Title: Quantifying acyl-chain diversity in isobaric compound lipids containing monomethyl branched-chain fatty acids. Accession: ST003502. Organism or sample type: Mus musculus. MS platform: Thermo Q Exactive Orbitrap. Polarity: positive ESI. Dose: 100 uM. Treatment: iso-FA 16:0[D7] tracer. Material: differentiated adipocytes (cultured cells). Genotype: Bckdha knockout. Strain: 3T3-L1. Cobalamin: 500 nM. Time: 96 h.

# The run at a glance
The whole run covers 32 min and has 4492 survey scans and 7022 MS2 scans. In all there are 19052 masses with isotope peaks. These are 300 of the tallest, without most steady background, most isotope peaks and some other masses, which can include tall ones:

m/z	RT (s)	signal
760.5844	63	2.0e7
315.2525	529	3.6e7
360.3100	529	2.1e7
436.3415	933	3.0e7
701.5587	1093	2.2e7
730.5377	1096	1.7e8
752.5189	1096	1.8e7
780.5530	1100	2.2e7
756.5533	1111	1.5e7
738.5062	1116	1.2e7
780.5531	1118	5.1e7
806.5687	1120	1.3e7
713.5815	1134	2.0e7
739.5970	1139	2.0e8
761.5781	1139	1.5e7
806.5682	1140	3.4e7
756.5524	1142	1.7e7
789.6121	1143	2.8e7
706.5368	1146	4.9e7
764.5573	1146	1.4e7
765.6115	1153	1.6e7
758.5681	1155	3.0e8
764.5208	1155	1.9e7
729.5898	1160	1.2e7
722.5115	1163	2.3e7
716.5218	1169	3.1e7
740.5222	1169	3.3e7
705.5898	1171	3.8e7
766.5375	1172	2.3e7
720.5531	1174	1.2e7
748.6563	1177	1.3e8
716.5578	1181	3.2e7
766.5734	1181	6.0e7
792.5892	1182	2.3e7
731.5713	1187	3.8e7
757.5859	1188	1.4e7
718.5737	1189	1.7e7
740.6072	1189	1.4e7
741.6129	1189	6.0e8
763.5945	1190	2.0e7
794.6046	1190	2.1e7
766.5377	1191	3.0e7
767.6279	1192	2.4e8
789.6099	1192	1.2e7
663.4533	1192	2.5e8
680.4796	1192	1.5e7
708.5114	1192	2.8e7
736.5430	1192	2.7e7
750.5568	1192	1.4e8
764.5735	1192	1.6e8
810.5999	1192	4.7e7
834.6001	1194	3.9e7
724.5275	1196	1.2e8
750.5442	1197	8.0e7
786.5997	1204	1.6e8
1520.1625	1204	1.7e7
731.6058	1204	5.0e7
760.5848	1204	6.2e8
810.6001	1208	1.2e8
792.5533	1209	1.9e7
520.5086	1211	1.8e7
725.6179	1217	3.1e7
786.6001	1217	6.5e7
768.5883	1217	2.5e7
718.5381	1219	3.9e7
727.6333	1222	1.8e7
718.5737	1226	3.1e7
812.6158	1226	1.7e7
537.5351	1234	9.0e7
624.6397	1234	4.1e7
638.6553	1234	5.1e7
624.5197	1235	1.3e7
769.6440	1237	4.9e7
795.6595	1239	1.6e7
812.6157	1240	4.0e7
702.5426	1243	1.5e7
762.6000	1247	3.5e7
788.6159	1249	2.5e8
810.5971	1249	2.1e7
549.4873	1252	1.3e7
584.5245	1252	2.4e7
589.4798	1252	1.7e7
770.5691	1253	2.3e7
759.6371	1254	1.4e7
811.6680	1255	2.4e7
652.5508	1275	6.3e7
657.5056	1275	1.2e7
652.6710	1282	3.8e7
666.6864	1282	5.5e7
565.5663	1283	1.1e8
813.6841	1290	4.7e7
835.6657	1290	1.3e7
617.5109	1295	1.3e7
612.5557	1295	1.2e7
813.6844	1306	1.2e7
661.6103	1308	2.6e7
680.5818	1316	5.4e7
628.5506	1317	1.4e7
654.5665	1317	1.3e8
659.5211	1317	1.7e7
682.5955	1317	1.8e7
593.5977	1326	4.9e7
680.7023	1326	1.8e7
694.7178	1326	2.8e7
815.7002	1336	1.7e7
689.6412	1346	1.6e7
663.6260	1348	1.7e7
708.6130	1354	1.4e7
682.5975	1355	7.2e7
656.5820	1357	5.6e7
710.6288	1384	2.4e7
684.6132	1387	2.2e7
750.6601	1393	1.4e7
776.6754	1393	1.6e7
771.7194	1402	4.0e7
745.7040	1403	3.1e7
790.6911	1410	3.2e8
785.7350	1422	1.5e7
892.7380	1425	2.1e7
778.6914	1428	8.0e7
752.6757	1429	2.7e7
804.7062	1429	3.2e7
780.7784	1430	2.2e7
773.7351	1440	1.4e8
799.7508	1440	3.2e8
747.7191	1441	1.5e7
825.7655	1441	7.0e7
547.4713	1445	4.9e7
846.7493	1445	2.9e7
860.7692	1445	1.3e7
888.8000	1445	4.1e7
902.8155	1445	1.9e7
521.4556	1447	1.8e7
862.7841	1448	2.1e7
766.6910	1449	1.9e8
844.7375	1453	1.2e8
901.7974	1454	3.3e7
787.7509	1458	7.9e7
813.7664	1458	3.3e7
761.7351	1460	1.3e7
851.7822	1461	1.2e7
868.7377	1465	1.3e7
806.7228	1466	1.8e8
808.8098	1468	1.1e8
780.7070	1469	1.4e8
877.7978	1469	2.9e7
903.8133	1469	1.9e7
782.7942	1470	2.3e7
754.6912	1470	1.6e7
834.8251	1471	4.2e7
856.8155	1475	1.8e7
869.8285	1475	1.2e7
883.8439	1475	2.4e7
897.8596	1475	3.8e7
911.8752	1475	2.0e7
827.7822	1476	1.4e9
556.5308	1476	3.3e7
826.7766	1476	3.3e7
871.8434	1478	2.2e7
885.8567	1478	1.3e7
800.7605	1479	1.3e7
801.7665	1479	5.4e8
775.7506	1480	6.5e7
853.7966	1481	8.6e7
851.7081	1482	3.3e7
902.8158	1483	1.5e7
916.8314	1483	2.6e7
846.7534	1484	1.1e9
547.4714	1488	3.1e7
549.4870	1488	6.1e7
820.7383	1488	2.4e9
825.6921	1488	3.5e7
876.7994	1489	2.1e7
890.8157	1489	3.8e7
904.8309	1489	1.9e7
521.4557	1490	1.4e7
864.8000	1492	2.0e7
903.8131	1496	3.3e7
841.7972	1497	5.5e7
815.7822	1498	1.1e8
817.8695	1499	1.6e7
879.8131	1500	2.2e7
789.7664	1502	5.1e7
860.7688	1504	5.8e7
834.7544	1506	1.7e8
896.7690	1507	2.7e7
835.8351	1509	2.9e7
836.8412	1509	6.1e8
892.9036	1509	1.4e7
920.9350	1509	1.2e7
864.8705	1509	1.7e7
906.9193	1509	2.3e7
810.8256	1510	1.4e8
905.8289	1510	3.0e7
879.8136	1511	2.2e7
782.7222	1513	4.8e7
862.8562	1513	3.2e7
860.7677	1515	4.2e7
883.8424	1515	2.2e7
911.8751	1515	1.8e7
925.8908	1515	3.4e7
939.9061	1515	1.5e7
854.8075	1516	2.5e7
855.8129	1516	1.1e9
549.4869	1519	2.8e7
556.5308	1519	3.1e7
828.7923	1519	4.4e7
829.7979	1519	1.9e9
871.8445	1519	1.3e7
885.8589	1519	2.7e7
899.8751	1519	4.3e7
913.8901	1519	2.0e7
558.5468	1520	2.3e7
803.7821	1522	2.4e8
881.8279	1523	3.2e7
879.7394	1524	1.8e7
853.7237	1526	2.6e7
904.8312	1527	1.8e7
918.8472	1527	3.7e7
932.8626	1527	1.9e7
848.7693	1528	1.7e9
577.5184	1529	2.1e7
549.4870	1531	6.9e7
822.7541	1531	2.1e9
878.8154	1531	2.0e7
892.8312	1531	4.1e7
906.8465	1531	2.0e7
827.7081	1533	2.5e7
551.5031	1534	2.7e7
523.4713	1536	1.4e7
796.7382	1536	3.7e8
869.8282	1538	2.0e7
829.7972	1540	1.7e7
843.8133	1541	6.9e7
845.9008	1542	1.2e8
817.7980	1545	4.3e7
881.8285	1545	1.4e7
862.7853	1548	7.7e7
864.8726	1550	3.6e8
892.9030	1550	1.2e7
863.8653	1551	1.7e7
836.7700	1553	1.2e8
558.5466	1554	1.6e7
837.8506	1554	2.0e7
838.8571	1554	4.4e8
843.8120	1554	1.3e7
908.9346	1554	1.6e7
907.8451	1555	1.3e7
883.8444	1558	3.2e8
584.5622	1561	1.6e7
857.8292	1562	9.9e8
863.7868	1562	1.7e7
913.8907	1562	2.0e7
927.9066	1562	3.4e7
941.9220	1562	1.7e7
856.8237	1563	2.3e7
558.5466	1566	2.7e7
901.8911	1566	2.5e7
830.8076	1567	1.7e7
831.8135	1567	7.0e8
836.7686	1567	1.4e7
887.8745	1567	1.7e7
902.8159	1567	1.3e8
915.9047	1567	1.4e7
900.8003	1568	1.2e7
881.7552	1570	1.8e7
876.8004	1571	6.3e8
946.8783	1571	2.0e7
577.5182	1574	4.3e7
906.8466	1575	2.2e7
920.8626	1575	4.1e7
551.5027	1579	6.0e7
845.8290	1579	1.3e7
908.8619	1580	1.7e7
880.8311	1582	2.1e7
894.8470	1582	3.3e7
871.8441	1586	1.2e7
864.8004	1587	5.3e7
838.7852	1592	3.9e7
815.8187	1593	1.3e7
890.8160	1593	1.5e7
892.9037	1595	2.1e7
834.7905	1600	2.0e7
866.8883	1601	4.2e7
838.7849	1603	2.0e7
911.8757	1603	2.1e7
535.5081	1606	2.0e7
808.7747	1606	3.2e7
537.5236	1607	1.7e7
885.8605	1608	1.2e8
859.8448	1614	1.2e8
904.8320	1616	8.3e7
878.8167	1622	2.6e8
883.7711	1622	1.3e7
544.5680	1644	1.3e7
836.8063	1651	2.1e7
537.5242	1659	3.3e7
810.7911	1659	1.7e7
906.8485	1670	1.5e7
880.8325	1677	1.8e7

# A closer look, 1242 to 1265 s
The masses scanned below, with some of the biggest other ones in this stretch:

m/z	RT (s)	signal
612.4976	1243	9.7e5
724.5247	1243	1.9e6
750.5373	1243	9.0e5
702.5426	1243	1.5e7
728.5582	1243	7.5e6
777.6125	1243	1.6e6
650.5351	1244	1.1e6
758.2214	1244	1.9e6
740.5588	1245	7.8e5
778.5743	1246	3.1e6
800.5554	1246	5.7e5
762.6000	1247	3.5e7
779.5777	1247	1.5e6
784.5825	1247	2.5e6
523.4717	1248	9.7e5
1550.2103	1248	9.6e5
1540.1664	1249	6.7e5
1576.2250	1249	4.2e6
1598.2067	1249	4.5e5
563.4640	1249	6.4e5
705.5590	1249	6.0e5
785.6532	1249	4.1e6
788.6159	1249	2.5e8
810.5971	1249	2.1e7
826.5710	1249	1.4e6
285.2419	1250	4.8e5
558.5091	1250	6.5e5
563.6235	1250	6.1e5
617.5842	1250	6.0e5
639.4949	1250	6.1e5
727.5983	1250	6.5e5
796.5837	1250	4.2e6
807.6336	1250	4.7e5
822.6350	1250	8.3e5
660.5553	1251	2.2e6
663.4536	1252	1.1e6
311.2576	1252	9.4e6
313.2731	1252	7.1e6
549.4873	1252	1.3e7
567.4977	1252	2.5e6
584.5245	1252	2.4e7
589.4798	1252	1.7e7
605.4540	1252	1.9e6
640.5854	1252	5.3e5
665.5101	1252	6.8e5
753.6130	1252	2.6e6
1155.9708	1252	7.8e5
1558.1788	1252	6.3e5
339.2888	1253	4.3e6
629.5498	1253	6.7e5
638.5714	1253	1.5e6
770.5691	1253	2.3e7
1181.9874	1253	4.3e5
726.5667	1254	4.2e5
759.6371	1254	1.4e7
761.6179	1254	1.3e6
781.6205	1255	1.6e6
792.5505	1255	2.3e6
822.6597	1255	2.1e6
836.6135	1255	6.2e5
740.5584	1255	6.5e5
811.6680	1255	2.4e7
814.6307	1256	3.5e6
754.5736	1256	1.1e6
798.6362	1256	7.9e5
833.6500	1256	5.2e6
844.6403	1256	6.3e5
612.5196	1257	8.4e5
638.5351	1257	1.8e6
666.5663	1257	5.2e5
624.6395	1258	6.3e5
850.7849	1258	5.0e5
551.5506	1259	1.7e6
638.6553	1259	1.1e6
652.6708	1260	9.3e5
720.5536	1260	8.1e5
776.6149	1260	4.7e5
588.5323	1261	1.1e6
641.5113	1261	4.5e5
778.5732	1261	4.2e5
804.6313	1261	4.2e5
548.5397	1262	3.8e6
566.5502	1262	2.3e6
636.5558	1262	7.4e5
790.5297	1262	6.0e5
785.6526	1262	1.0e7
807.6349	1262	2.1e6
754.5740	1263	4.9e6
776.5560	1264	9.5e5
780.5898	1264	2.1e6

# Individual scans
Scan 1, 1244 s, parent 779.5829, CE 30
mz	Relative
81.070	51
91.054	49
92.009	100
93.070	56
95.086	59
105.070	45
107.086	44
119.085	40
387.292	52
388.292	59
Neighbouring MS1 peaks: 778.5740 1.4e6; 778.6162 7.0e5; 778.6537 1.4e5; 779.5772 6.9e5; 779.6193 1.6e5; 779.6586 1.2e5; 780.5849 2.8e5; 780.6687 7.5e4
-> By mass alone: 119.085 C9H11+, 107.086 C8H11+, 105.070 C8H9+, 95.086 C7H11+, 93.070 C7H9+, 91.054 C7H7+, 81.070 C6H9+. Often a marker: 91.054 (benzyl or tropylium); isomers are possible.

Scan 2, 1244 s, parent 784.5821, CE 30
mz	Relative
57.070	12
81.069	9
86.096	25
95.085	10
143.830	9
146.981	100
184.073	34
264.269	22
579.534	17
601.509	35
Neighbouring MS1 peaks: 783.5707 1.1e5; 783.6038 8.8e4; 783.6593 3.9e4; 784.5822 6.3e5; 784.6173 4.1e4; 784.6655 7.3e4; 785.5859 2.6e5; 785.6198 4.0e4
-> Level 3: C42H84NO8P | [M+Na]+ | PC 34:0 or isomer. Sum composition; the individual chains are not resolved. Belongs to phosphatidylcholine.
Peaks: 81.069 C6H9+ | 86.096 C5H12N+ | 95.085 C7H11+ | 146.981 C2H5NaO4P+ | 579.534 C37H71O4+

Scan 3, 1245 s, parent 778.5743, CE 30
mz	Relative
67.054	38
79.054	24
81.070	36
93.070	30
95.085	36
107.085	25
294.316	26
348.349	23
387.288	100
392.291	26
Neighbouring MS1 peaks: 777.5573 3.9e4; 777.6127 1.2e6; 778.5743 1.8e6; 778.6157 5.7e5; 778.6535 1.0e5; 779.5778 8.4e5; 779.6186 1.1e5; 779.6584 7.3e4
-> Ion C45H81NO7P+, likely [M+H]+ of C45H80NO7P; structure open. Class: Glycerophospholipids.
Peaks: 67.054 C5H7+ | 79.054 C6H7+ | 81.070 C6H9+ | 93.070 C7H9+ | 95.085 C7H11+ | 107.085 C8H11+ | 387.288 C25H39O3+ | 392.291 C20H43NO4P+

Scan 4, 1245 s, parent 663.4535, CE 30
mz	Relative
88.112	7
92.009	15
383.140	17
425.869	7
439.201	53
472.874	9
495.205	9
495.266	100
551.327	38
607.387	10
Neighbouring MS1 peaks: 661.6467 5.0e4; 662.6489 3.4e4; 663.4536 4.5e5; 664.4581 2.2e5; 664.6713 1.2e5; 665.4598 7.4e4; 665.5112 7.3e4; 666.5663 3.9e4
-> Putatively Tris(2,4-di-tert-butylphenyl)phosphate (C42H63O4P, [M+H]+): CC(C)(C)c1ccc(OP(=O)(Oc2ccc(C(C)(C)C)cc2C(C)(C)C)Oc2ccc(C(C)(C)C)cc2C(C)(C)C)c(C(C)(C)C)c1 Isomers are not excluded. Belongs to Organic phosphoric acids and derivatives.
Peaks: 383.140 C22H24O4P+ | 439.201 C26H32O4P+ | 495.266 C30H40O4P+ | 551.327 C34H48O4P+

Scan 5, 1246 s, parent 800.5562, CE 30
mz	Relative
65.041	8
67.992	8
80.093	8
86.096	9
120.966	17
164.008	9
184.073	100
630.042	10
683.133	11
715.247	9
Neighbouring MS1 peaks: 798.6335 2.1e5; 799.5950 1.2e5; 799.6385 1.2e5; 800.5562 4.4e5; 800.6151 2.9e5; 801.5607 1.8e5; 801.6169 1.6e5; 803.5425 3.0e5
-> Comes out with scan 2, and the two masses fit one molecule, C42H84NO8P, as [M+Na]+ there and [M+K]+ here. Without that clue: Composition C45H80NNaO7P+; not identified further. Class: Glycerophospholipids. Another ion of the same compound would help confirm this.
Peaks: 86.096 C5H12N+ | 164.008 C2H8NNaO4P+

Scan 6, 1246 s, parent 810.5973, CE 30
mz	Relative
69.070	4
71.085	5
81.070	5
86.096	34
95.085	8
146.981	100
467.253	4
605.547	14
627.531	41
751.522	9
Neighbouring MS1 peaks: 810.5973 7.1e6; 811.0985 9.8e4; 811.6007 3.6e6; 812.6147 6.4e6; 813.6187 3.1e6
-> [M+Na]+ of PC 36:1, C44H86NO8P. Another ion of the same compound would help confirm this.
Peaks: 69.070 C5H9+ | 71.085 C5H11+ | 81.070 C6H9+ | 86.096 C5H12N+ | 95.085 C7H11+ | 146.981 C2H5NaO4P+ | 467.253 C23H41NaO6P+ | 605.547 C37H74NaO4+ | 627.531 C39H72NaO4+ | 751.522 C41H77NaO8P+ (loss of C3H9N)

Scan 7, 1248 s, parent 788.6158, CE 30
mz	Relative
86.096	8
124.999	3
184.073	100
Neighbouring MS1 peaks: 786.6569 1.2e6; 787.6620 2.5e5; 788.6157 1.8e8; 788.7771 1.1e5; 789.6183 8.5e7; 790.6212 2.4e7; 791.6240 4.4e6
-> Elutes with scan 6, and together they fit one molecule, C44H86NO8P, as [M+Na]+ there and [M+H]+ here. [M+H]+ of PC 36:1, C44H86NO8P.
Peaks: 86.096 C5H12N+ | 184.073 C5H15NO4P+

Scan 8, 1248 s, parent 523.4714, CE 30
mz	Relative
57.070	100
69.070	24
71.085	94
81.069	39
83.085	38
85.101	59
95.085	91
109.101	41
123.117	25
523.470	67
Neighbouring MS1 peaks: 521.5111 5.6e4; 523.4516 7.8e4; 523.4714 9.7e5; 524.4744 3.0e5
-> Ion C33H63O4+, likely [M+H-H2O]+ of C33H64O5; structure open. Class: Glycerolipids.
Peaks: 57.070 C4H9+ | 69.070 C5H9+ | 71.085 C5H11+ | 81.069 C6H9+ | 83.085 C6H11+ | 85.101 C6H13+ | 95.085 C7H11+ | 109.101 C8H13+ | 123.117 C9H15+ | 523.470 C33H63O4+ (precursor)

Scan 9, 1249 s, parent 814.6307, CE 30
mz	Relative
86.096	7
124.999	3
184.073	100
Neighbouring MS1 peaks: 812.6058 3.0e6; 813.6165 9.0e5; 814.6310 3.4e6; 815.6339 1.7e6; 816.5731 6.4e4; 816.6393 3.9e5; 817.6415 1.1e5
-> Fragments are those of a phosphatidylcholine. Mass fits PC 38:2, C46H88NO8P, as [M+H]+. Only the total of carbons and double bonds is known.
Peaks: 86.096 C5H12N+ | 184.073 C5H15NO4P+

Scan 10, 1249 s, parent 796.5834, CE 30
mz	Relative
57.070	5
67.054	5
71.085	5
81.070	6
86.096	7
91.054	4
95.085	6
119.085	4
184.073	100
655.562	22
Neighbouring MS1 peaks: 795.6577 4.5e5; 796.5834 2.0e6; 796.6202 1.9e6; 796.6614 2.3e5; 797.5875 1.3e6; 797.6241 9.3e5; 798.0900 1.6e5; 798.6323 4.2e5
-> Composition C45H83NO8P+; not identified further. Class: Glycerophospholipids.
Peaks: 57.070 C4H9+ | 67.054 C5H7+ | 71.085 C5H11+ | 81.070 C6H9+ | 86.096 C5H12N+ | 91.054 C7H7+ | 95.085 C7H11+ | 119.085 C9H11+ | 184.073 C5H15NO4P+

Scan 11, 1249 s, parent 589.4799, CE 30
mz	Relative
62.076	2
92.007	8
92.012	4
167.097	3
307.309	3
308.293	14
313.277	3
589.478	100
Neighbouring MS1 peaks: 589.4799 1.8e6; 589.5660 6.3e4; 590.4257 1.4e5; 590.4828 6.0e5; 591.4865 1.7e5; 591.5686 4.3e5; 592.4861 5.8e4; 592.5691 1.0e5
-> Composition C35H66NaO5+; not identified further. Another ion of the same compound would help confirm this.

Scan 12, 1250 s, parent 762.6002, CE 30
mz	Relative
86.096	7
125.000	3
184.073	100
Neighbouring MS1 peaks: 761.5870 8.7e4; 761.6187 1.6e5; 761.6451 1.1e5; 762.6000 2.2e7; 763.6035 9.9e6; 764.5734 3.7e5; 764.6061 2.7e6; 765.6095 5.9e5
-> Elutes with scan 2, and together they fit one molecule, C42H84NO8P, as [M+Na]+ there and [M+H]+ here. [M+H]+ of PC 34:0, C42H84NO8P.
Peaks: 86.096 C5H12N+ | 184.073 C5H15NO4P+

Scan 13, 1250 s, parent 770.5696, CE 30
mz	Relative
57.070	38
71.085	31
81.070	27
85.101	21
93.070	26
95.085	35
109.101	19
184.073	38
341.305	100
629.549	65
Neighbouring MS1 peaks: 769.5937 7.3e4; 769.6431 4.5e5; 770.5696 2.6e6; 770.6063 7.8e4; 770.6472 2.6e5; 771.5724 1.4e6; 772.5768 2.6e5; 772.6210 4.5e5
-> Composition C43H81NO8P+; not identified further. Class: Glycerophospholipids.
Peaks: 57.070 C4H9+ | 71.085 C5H11+ | 81.070 C6H9+ | 85.101 C6H13+ | 93.070 C7H9+ | 95.085 C7H11+ | 109.101 C8H13+ | 184.073 C5H15NO4P+ | 341.305 C21H41O3+ | 629.549 C41H73O4+

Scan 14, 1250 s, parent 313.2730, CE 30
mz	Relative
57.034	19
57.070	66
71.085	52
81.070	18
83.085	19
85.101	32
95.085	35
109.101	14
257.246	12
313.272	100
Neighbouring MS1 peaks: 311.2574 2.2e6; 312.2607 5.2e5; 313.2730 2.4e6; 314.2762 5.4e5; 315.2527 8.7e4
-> Composition C19H37O3+; not identified further. Class: Glycerolipids. May be an in-source fragment.
Peaks: 57.034 C3H5O+ | 57.070 C4H9+ | 71.085 C5H11+ | 81.070 C6H9+ | 83.085 C6H11+ | 85.101 C6H13+ | 95.085 C7H11+ | 109.101 C8H13+ | 257.246 C16H33O2+ (loss of C3H4O) | 313.272 C19H37O3+ (precursor)

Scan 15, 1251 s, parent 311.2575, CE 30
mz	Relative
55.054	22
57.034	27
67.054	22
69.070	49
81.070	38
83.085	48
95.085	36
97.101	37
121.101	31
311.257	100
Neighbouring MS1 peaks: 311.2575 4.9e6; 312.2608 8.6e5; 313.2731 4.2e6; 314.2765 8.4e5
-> Composition C19H35O3+; not identified further. Class: Glycerolipids. May be an in-source fragment.
Peaks: 55.054 C4H7+ | 57.034 C3H5O+ | 67.054 C5H7+ | 69.070 C5H9+ | 81.070 C6H9+ | 83.085 C6H11+ | 95.085 C7H11+ | 97.101 C7H13+ | 121.101 C9H13+ | 311.257 C19H35O3+ (precursor)

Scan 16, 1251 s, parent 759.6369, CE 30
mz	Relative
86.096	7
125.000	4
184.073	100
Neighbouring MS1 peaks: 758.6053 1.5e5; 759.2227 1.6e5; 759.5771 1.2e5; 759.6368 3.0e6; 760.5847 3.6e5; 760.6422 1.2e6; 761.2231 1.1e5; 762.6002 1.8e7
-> [M+H]+ of SM 38:1;O2, C43H87N2O6P (rule-based lipid annotation).
Peaks: 86.096 C5H12N+ | 184.073 C5H15NO4P+

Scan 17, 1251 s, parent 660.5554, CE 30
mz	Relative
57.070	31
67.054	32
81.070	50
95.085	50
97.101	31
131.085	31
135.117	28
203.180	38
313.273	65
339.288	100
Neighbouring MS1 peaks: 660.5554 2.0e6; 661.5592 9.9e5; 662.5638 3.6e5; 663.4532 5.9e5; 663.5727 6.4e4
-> Ion C41H74NO5+, likely [M+NH4]+ of C41H70O5; structure open. Class: Glycerolipids.
Peaks: 57.070 C4H9+ | 67.054 C5H7+ | 81.070 C6H9+ | 95.085 C7H11+ | 97.101 C7H13+ | 131.085 C10H11+ | 135.117 C10H15+ | 203.180 C15H23+ | 313.273 C19H37O3+ | 339.288 C21H39O3+

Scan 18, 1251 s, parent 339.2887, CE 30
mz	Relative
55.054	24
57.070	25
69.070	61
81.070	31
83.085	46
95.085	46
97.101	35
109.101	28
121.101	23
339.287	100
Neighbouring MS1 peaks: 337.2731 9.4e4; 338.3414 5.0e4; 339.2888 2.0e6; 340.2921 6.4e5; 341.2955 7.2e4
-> Composition C21H39O3+; not identified further. Class: Glycerolipids. May be an in-source fragment.
Peaks: 55.054 C4H7+ | 57.070 C4H9+ | 69.070 C5H9+ | 81.070 C6H9+ | 83.085 C6H11+ | 95.085 C7H11+ | 97.101 C7H13+ | 109.101 C8H13+ | 121.101 C9H13+ | 339.287 C21H39O3+ (precursor)

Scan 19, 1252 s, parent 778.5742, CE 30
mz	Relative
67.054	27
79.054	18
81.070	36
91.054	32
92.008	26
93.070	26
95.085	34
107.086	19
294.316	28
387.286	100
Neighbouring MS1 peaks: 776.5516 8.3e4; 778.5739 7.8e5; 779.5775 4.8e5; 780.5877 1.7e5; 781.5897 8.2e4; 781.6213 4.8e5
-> Composition C45H81NO7P+; not identified further. Class: Glycerophospholipids.
Peaks: 67.054 C5H7+ | 79.054 C6H7+ | 81.070 C6H9+ | 91.054 C7H7+ | 93.070 C7H9+ | 95.085 C7H11+ | 107.086 C8H11+

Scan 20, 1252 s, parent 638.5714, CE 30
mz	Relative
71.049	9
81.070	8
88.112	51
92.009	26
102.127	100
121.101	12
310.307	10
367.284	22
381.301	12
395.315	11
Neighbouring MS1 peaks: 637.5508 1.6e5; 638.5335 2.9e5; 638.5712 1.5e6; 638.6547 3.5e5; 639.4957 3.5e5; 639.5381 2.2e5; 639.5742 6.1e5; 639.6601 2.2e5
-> Best ion formula, uncertain: C39H76NO5+.
Peaks: 71.049 C4H7O+ | 81.070 C6H9+ | 121.101 C9H13+ | 367.284 C22H39O4+ | 395.315 C24H43O4+

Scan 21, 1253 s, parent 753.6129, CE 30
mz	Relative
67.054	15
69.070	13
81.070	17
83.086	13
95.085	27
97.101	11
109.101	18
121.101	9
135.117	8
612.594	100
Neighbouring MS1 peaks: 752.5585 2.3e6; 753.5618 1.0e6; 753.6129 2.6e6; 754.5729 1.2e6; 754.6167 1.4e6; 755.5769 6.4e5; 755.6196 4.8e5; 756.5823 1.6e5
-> Losses from the precursor: C2H8NO4P to 612.594. By mass alone: 135.117 C10H15+, 121.101 C9H13+, 109.101 C8H13+, 97.101 C7H13+, 95.085 C7H11+, 83.086 C6H11+, 81.070 C6H9+, 69.070 C5H9+, 67.054 C5H7+. Tentative formulas, best first: C47H81N2O5+ 0.32.

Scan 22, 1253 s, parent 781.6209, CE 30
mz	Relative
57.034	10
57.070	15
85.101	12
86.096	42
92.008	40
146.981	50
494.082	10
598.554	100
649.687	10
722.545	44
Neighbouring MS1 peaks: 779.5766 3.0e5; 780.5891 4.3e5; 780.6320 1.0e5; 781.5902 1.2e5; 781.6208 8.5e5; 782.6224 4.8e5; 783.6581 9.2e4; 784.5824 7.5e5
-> Appears at about the same time as scan 16, and together they fit one molecule, C43H87N2O6P, as [M+H]+ there and [M+Na]+ here. The ion is then C43H87N2NaO6P+.
Peaks: 57.034 C3H5O+ | 57.070 C4H9+ | 85.101 C6H13+ | 86.096 C5H12N+ | 146.981 C2H5NaO4P+ | 598.554 C40H72NO2+ | 722.545 C40H78NNaO6P+ (loss of C3H9N)

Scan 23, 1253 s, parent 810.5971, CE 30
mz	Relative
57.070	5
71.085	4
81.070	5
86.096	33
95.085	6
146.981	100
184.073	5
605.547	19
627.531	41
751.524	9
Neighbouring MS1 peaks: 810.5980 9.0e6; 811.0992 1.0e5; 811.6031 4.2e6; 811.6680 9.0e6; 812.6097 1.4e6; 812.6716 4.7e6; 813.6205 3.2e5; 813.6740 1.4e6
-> [M+Na]+ of PC 36:1, C44H86NO8P. Another ion of the same compound would help confirm this.
Peaks: 57.070 C4H9+ | 71.085 C5H11+ | 81.070 C6H9+ | 86.096 C5H12N+ | 95.085 C7H11+ | 146.981 C2H5NaO4P+ | 605.547 C37H74NaO4+ | 751.524 C41H77NaO8P+ (loss of C3H9N)

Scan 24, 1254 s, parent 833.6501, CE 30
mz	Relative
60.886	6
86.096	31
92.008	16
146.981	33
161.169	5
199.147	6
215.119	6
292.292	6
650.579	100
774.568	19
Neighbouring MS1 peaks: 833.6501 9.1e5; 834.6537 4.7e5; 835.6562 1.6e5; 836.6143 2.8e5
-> Ion C47H91N2NaO6P+, likely [M+Na]+ of C47H91N2O6P; structure open. Class: Sphingolipids.
Peaks: 86.096 C5H12N+ | 146.981 C2H5NaO4P+ | 199.147 C15H19+

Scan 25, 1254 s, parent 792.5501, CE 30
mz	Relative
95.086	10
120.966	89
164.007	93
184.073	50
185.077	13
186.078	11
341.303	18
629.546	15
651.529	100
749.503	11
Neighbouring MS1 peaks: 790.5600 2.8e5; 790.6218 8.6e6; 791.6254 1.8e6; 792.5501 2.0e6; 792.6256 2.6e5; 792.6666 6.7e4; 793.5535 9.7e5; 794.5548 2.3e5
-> Composition C43H80NNaO8P+; not identified further. Class: Glycerophospholipids.
Peaks: 95.086 C7H11+ | 164.007 C2H8NNaO4P+ | 629.546 C39H74NaO4+ | 651.529 C41H72NaO4+

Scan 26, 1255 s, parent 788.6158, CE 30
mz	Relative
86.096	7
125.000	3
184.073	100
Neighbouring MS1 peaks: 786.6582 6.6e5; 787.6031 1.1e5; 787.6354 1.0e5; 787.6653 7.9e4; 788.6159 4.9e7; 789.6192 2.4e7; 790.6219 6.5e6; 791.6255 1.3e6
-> Elutes with scan 6, and the two masses fit one molecule, C44H86NO8P, as [M+Na]+ there and [M+H]+ here. [M+H]+ of PC 36:1, C44H86NO8P.
Peaks: 86.096 C5H12N+ | 184.073 C5H15NO4P+

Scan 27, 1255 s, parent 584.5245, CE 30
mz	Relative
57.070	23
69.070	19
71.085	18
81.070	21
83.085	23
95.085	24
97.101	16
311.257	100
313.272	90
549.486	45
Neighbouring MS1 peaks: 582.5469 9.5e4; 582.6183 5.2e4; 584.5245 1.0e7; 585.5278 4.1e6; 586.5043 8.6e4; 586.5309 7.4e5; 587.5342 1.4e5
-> Comes out with scan 11, and together they fit one molecule, C35H66O5, as [M+Na]+ there and [M+NH4]+ here. Lipid: DG 16:0_16:1 (C35H66O5, [M+NH4]+).
Peaks: 57.070 C4H9+ | 69.070 C5H9+ | 71.085 C5H11+ | 81.070 C6H9+ | 83.085 C6H11+ | 95.085 C7H11+ | 97.101 C7H13+ | 311.257 C19H35O3+ | 313.272 C19H37O3+ | 549.486 C35H65O4+ (loss of H2O + NH3)

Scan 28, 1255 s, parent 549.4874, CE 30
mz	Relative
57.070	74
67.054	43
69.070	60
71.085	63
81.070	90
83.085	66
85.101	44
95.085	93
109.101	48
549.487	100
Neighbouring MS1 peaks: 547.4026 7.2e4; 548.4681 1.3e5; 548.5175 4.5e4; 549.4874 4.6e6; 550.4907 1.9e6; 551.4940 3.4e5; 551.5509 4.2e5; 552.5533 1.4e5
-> Elutes with scan 27, and together they fit one molecule, C35H66O5, as [M+NH4]+ there and [M+H-H2O]+ here. So this ion is probably C35H65O4+.
Peaks: 57.070 C4H9+ | 67.054 C5H7+ | 69.070 C5H9+ | 71.085 C5H11+ | 81.070 C6H9+ | 83.085 C6H11+ | 85.101 C6H13+ | 95.085 C7H11+ | 109.101 C8H13+ | 549.487 C35H65O4+ (precursor)

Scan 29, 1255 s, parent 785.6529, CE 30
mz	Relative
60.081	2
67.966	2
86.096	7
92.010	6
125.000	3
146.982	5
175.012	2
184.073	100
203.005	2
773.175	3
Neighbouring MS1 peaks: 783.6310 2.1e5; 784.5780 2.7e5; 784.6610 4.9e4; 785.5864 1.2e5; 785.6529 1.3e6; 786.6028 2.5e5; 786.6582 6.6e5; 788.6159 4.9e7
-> [M+H]+ of SM 40:2;O2, C45H89N2O6P.
Peaks: 86.096 C5H12N+ | 184.073 C5H15NO4P+

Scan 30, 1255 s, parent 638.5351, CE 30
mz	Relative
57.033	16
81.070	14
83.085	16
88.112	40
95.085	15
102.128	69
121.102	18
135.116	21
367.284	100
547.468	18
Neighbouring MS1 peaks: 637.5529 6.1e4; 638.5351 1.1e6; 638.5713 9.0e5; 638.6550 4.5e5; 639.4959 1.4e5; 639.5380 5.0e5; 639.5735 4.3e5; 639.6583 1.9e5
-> Composition C38H72NO6+; not identified further. Class: Glycerolipids.
Peaks: 57.033 C3H5O+ | 81.070 C6H9+ | 83.085 C6H11+ | 95.085 C7H11+ | 121.102 C9H13+ | 135.116 C10H15+ | 367.284 C22H39O4+

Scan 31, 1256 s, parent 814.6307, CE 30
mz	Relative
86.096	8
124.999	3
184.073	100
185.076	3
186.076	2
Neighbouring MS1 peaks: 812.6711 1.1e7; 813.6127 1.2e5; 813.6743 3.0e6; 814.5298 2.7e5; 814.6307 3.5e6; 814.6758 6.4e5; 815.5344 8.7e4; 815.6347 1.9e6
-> Fragments are those of a phosphatidylcholine. Mass fits PC 38:2, C46H88NO8P, as [M+H]+. Only the total of carbons and double bonds is known.
Peaks: 86.096 C5H12N+ | 184.073 C5H15NO4P+

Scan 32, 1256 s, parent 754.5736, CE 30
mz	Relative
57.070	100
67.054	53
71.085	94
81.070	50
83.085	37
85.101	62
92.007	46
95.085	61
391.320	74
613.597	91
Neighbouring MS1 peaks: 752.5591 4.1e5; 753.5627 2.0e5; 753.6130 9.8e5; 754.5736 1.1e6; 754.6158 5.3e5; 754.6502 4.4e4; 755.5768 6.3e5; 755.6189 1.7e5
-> Ion C43H81NO7P+, likely [M+H]+ of C43H80NO7P; structure open. Class: Glycerophospholipids.
Peaks: 57.070 C4H9+ | 67.054 C5H7+ | 71.085 C5H11+ | 81.070 C6H9+ | 83.085 C6H11+ | 85.101 C6H13+ | 95.085 C7H11+ | 391.320 C25H43O3+

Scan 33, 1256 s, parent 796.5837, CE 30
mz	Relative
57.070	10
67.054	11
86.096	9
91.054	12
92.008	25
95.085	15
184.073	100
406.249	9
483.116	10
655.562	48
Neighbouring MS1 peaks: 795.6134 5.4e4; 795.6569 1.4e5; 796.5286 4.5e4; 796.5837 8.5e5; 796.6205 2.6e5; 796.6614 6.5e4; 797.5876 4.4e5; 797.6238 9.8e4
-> Composition C45H83NO8P+; not identified further. Class: Glycerophospholipids.
Peaks: 57.070 C4H9+ | 67.054 C5H7+ | 86.096 C5H12N+ | 91.054 C7H7+ | 95.085 C7H11+ | 184.073 C5H15NO4P+ | 406.249 C23H37NO3P+ | 655.562 C43H75O4+

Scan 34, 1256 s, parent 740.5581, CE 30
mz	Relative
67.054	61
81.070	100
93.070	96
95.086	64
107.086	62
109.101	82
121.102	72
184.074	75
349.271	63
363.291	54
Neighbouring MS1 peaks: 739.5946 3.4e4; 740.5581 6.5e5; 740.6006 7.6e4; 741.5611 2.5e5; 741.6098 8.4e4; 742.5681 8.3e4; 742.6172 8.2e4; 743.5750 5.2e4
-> Lipid: PC O-34:4 (C42H78NO7P, [M+H]+). Only the total of carbons and double bonds is known.
Peaks: 67.054 C5H7+ | 81.070 C6H9+ | 93.070 C7H9+ | 95.086 C7H11+ | 107.086 C8H11+ | 109.101 C8H13+ | 121.102 C9H13+ | 363.291 C26H37N+•

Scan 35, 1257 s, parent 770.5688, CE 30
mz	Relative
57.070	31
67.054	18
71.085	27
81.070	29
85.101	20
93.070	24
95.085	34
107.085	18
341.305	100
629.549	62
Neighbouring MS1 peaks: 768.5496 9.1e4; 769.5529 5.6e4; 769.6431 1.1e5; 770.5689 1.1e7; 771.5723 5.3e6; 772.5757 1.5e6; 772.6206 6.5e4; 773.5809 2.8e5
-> Composition C43H81NO8P+; not identified further. Class: Glycerophospholipids.
Peaks: 57.070 C4H9+ | 67.054 C5H7+ | 71.085 C5H11+ | 81.070 C6H9+ | 85.101 C6H13+ | 93.070 C7H9+ | 95.085 C7H11+ | 107.085 C8H11+ | 341.305 C21H41O3+ | 629.549 C41H73O4+

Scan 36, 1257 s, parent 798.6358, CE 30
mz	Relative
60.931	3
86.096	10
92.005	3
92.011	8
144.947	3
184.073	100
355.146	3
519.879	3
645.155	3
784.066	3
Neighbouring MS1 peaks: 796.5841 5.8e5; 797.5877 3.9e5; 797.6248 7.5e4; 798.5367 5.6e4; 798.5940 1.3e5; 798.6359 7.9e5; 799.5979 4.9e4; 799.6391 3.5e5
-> Lipid: PC O-38:3 (C46H88NO7P, [M+H]+). Sum composition; the individual chains are not resolved.
Peaks: 86.096 C5H12N+ | 184.073 C5H15NO4P+

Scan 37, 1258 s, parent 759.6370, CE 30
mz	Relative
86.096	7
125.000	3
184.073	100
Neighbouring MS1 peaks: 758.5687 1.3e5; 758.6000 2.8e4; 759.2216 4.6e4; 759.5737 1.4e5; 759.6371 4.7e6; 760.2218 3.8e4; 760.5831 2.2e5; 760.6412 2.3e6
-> Fragments are those of a sphingomyelin. Mass fits SM 38:1;O2, C43H87N2O6P, as [M+H]+. Sum composition; the individual chains are not resolved.
Peaks: 86.096 C5H12N+ | 184.073 C5H15NO4P+

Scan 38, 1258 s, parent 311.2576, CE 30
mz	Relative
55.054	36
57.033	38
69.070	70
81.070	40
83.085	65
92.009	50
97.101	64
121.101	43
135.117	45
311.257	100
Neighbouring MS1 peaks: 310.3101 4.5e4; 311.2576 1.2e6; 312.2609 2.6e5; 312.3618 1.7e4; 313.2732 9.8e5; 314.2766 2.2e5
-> Comes out with scan 27, which has this ion among its fragments, so it may be a piece formed before the scan. From this scan alone: Composition C19H35O3+; not identified further. Class: Glycerolipids.
Peaks: 55.054 C4H7+ | 57.033 C3H5O+ | 69.070 C5H9+ | 81.070 C6H9+ | 83.085 C6H11+ | 97.101 C7H13+ | 121.101 C9H13+ | 135.117 C10H15+ | 311.257 C19H35O3+ (precursor)

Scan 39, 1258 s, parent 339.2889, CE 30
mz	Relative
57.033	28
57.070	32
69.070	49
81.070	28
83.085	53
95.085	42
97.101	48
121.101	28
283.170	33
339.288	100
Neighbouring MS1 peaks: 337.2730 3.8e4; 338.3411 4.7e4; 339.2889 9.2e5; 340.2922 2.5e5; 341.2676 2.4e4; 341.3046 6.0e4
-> Composition C21H39O3+; not identified further. Class: Glycerolipids.
Peaks: 57.033 C3H5O+ | 57.070 C4H9+ | 69.070 C5H9+ | 81.070 C6H9+ | 83.085 C6H11+ | 95.085 C7H11+ | 97.101 C7H13+ | 121.101 C9H13+ | 339.288 C21H39O3+ (precursor)

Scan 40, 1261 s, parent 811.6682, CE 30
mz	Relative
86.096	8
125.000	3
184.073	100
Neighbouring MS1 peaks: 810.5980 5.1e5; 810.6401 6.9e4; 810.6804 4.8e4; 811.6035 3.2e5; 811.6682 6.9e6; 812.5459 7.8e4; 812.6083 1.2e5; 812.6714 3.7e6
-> Comes out with scan 24, and together they fit one molecule, C47H91N2O6P, as [M+Na]+ there and [M+H]+ here. Fragments are those of a sphingomyelin. Mass fits SM 42:3;O2, C47H91N2O6P, as [M+H]+. Sum composition; the individual chains are not resolved.
Peaks: 86.096 C5H12N+ | 184.073 C5H15NO4P+

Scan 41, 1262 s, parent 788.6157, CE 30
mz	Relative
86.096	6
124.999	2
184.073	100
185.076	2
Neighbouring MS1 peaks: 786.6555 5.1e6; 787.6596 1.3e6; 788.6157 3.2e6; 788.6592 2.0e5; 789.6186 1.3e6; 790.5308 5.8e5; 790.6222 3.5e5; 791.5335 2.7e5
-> This mass peaks at the same time as that of scan 6, and the two masses fit one molecule, C44H86NO8P, as [M+Na]+ there and [M+H]+ here. PC 36:1, C44H86NO8P, [M+H]+; phosphatidylcholine by its class-specific fragments.
Peaks: 86.096 C5H12N+ | 184.073 C5H15NO4P+

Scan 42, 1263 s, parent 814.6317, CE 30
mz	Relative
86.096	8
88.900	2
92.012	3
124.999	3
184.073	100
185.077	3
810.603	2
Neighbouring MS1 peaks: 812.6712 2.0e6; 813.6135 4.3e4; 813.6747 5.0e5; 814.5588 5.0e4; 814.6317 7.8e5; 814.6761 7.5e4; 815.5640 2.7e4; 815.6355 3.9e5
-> [M+H]+ of PC 38:2, C46H88NO8P (rule-based lipid annotation). Sum composition; the individual chains are not resolved.
Peaks: 86.096 C5H12N+ | 184.073 C5H15NO4P+

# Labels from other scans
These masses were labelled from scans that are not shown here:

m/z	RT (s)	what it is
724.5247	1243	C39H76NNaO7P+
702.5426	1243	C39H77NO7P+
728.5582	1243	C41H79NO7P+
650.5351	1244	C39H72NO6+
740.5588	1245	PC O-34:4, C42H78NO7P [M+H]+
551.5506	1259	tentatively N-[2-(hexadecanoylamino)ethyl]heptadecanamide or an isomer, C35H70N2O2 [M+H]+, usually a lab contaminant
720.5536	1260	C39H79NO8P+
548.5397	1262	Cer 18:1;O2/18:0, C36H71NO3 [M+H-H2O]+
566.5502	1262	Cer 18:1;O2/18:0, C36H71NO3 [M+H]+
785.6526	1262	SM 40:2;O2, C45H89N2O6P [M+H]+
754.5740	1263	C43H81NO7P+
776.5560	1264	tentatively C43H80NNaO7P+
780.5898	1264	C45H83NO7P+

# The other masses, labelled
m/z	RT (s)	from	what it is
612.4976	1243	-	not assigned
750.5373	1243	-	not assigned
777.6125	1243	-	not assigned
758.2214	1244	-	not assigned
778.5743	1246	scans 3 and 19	probably C45H80NO7P [M+H]+
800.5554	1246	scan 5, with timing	probably C45H80NNaO7P+, though it may just be [M+K]+ of the molecule that gives 762.6000 (PC 34:0)
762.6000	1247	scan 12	PC 34:0, C42H84NO8P [M+H]+
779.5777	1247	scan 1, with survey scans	probably an isotope peak of 778.5743
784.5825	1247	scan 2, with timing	probably [M+Na]+ of the molecule that gives 762.6000 (PC 34:0)
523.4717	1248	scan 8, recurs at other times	probably C33H64O5 [M+H-H2O]+ (perhaps background, or a peak's tail)
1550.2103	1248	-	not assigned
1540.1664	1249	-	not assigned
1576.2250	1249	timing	probably [2M+H]+ of the molecule that gives 788.6159 (PC 36:1)
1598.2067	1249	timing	probably [2M+Na]+ of the molecule that gives 788.6159 (PC 36:1)
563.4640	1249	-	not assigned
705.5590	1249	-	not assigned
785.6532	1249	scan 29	SM 40:2;O2, C45H89N2O6P [M+H]+
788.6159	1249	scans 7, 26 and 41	PC 36:1, C44H86NO8P [M+H]+
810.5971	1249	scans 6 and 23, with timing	probably [M+Na]+ of the molecule that gives 788.6159 (PC 36:1)
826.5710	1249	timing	probably [M+K]+ of the molecule that gives 788.6159 (PC 36:1)
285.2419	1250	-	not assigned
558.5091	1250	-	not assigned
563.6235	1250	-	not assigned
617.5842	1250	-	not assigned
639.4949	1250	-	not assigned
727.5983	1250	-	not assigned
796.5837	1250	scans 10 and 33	C45H83NO8P+
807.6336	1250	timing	probably [M+Na]+ of the molecule that gives 785.6532 (SM 40:2;O2)
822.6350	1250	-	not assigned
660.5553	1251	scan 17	probably C41H70O5 [M+NH4]+
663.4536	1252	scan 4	putatively Tris(2,4-di-tert-butylphenyl)phosphate, C42H63O4P [M+H]+, usually a lab contaminant
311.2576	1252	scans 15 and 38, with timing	C19H35O3+, probably an in-source fragment of the molecule that gives 584.5245 (DG 16:0_16:1)
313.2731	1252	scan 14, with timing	C19H37O3+, probably an in-source fragment of the molecule that gives 584.5245 (DG 16:0_16:1)
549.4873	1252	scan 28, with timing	probably [M+H-H2O]+ of the molecule that gives 584.5245 (DG 16:0_16:1)
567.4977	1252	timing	probably [M+H]+ of the molecule that gives 584.5245 (DG 16:0_16:1)
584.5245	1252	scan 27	DG 16:0_16:1, C35H66O5 [M+NH4]+
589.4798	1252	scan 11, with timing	probably [M+Na]+ of the molecule that gives 584.5245 (DG 16:0_16:1)
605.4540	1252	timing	probably [M+K]+ of the molecule that gives 584.5245 (DG 16:0_16:1)
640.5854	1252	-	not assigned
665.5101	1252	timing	probably [M+Na]+ of the molecule that gives 660.5553 (C41H70O5)
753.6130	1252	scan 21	not assigned
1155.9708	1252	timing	probably [2M+Na]+ of the molecule that gives 584.5245 (DG 16:0_16:1)
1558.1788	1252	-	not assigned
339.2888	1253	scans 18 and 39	C21H39O3+
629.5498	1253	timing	probably an in-source fragment of the molecule that gives 770.5691 (C43H81NO8P+)
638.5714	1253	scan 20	tentatively C39H76NO5+
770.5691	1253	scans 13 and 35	C43H81NO8P+
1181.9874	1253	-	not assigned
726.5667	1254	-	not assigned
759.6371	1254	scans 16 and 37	SM 38:1;O2, C43H87N2O6P [M+H]+
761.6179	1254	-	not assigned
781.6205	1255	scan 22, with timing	probably [M+Na]+ of the molecule that gives 759.6371 (SM 38:1;O2)
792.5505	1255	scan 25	C43H80NNaO8P+
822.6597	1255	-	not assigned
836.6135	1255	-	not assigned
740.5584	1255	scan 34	PC O-34:4, C42H78NO7P [M+H]+
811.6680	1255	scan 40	SM 42:3;O2, C47H91N2O6P [M+H]+
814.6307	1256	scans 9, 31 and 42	PC 38:2, C46H88NO8P [M+H]+
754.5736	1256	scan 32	probably C43H80NO7P [M+H]+
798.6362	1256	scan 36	PC O-38:3, C46H88NO7P [M+H]+
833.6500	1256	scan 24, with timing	probably [M+Na]+ of the molecule that gives 811.6680 (SM 42:3;O2)
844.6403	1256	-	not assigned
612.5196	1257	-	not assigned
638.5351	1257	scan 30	C38H72NO6+
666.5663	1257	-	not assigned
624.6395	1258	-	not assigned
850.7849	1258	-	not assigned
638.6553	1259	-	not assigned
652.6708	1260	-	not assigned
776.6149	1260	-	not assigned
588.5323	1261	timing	probably [M+Na]+ of the molecule that gives 566.5502 (Cer 18:1;O2/18:0)
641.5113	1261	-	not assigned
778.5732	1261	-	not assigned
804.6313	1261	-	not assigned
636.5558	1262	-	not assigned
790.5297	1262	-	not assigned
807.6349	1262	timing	probably [M+Na]+ of the molecule that gives 785.6526 (SM 40:2;O2)

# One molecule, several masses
- At 1247 s, 2 masses probably come from one molecule, PC 34:0 (C42H84NO8P): 762.6000 [M+H]+ and 784.5825 [M+Na]+.
- At 1249 s, 5 masses probably come from one molecule, PC 36:1 (C44H86NO8P): 788.6159 [M+H]+, 810.5971 [M+Na]+, 826.5710 [M+K]+, 1576.2250 [2M+H]+ and 1598.2067 [2M+Na]+.
- At 1249 s, 2 masses probably come from one molecule, SM 40:2;O2 (C45H89N2O6P): 785.6532 [M+H]+ and 807.6336 [M+Na]+.
- At 1251 s, 2 masses probably come from one molecule, C41H70O5: 660.5553 [M+NH4]+ and 665.5101 [M+Na]+.
- At 1252 s, 8 masses probably come from one molecule, DG 16:0_16:1 (C35H66O5): 584.5245 [M+NH4]+, 567.4977 [M+H]+, 589.4798 [M+Na]+, 605.4540 [M+K]+, 549.4873 [M+H-H2O]+, 1155.9708 [2M+Na]+, 311.2576 fragment and 313.2731 fragment.
- At 1254 s, 2 masses probably come from one molecule, SM 38:1;O2 (C43H87N2O6P): 759.6371 [M+H]+ and 781.6205 [M+Na]+.
- At 1255 s, 2 masses probably come from one molecule, SM 42:3;O2 (C47H91N2O6P): 811.6680 [M+H]+ and 833.6500 [M+Na]+.
- At 1262 s, 2 masses probably come from one molecule, Cer 18:1;O2/18:0 (C36H71NO3): 566.5502 [M+H]+ and 588.5323 [M+Na]+.
- At 1262 s, 2 masses probably come from one molecule, SM 40:2;O2 (C45H89N2O6P): 785.6526 [M+H]+ and 807.6349 [M+Na]+.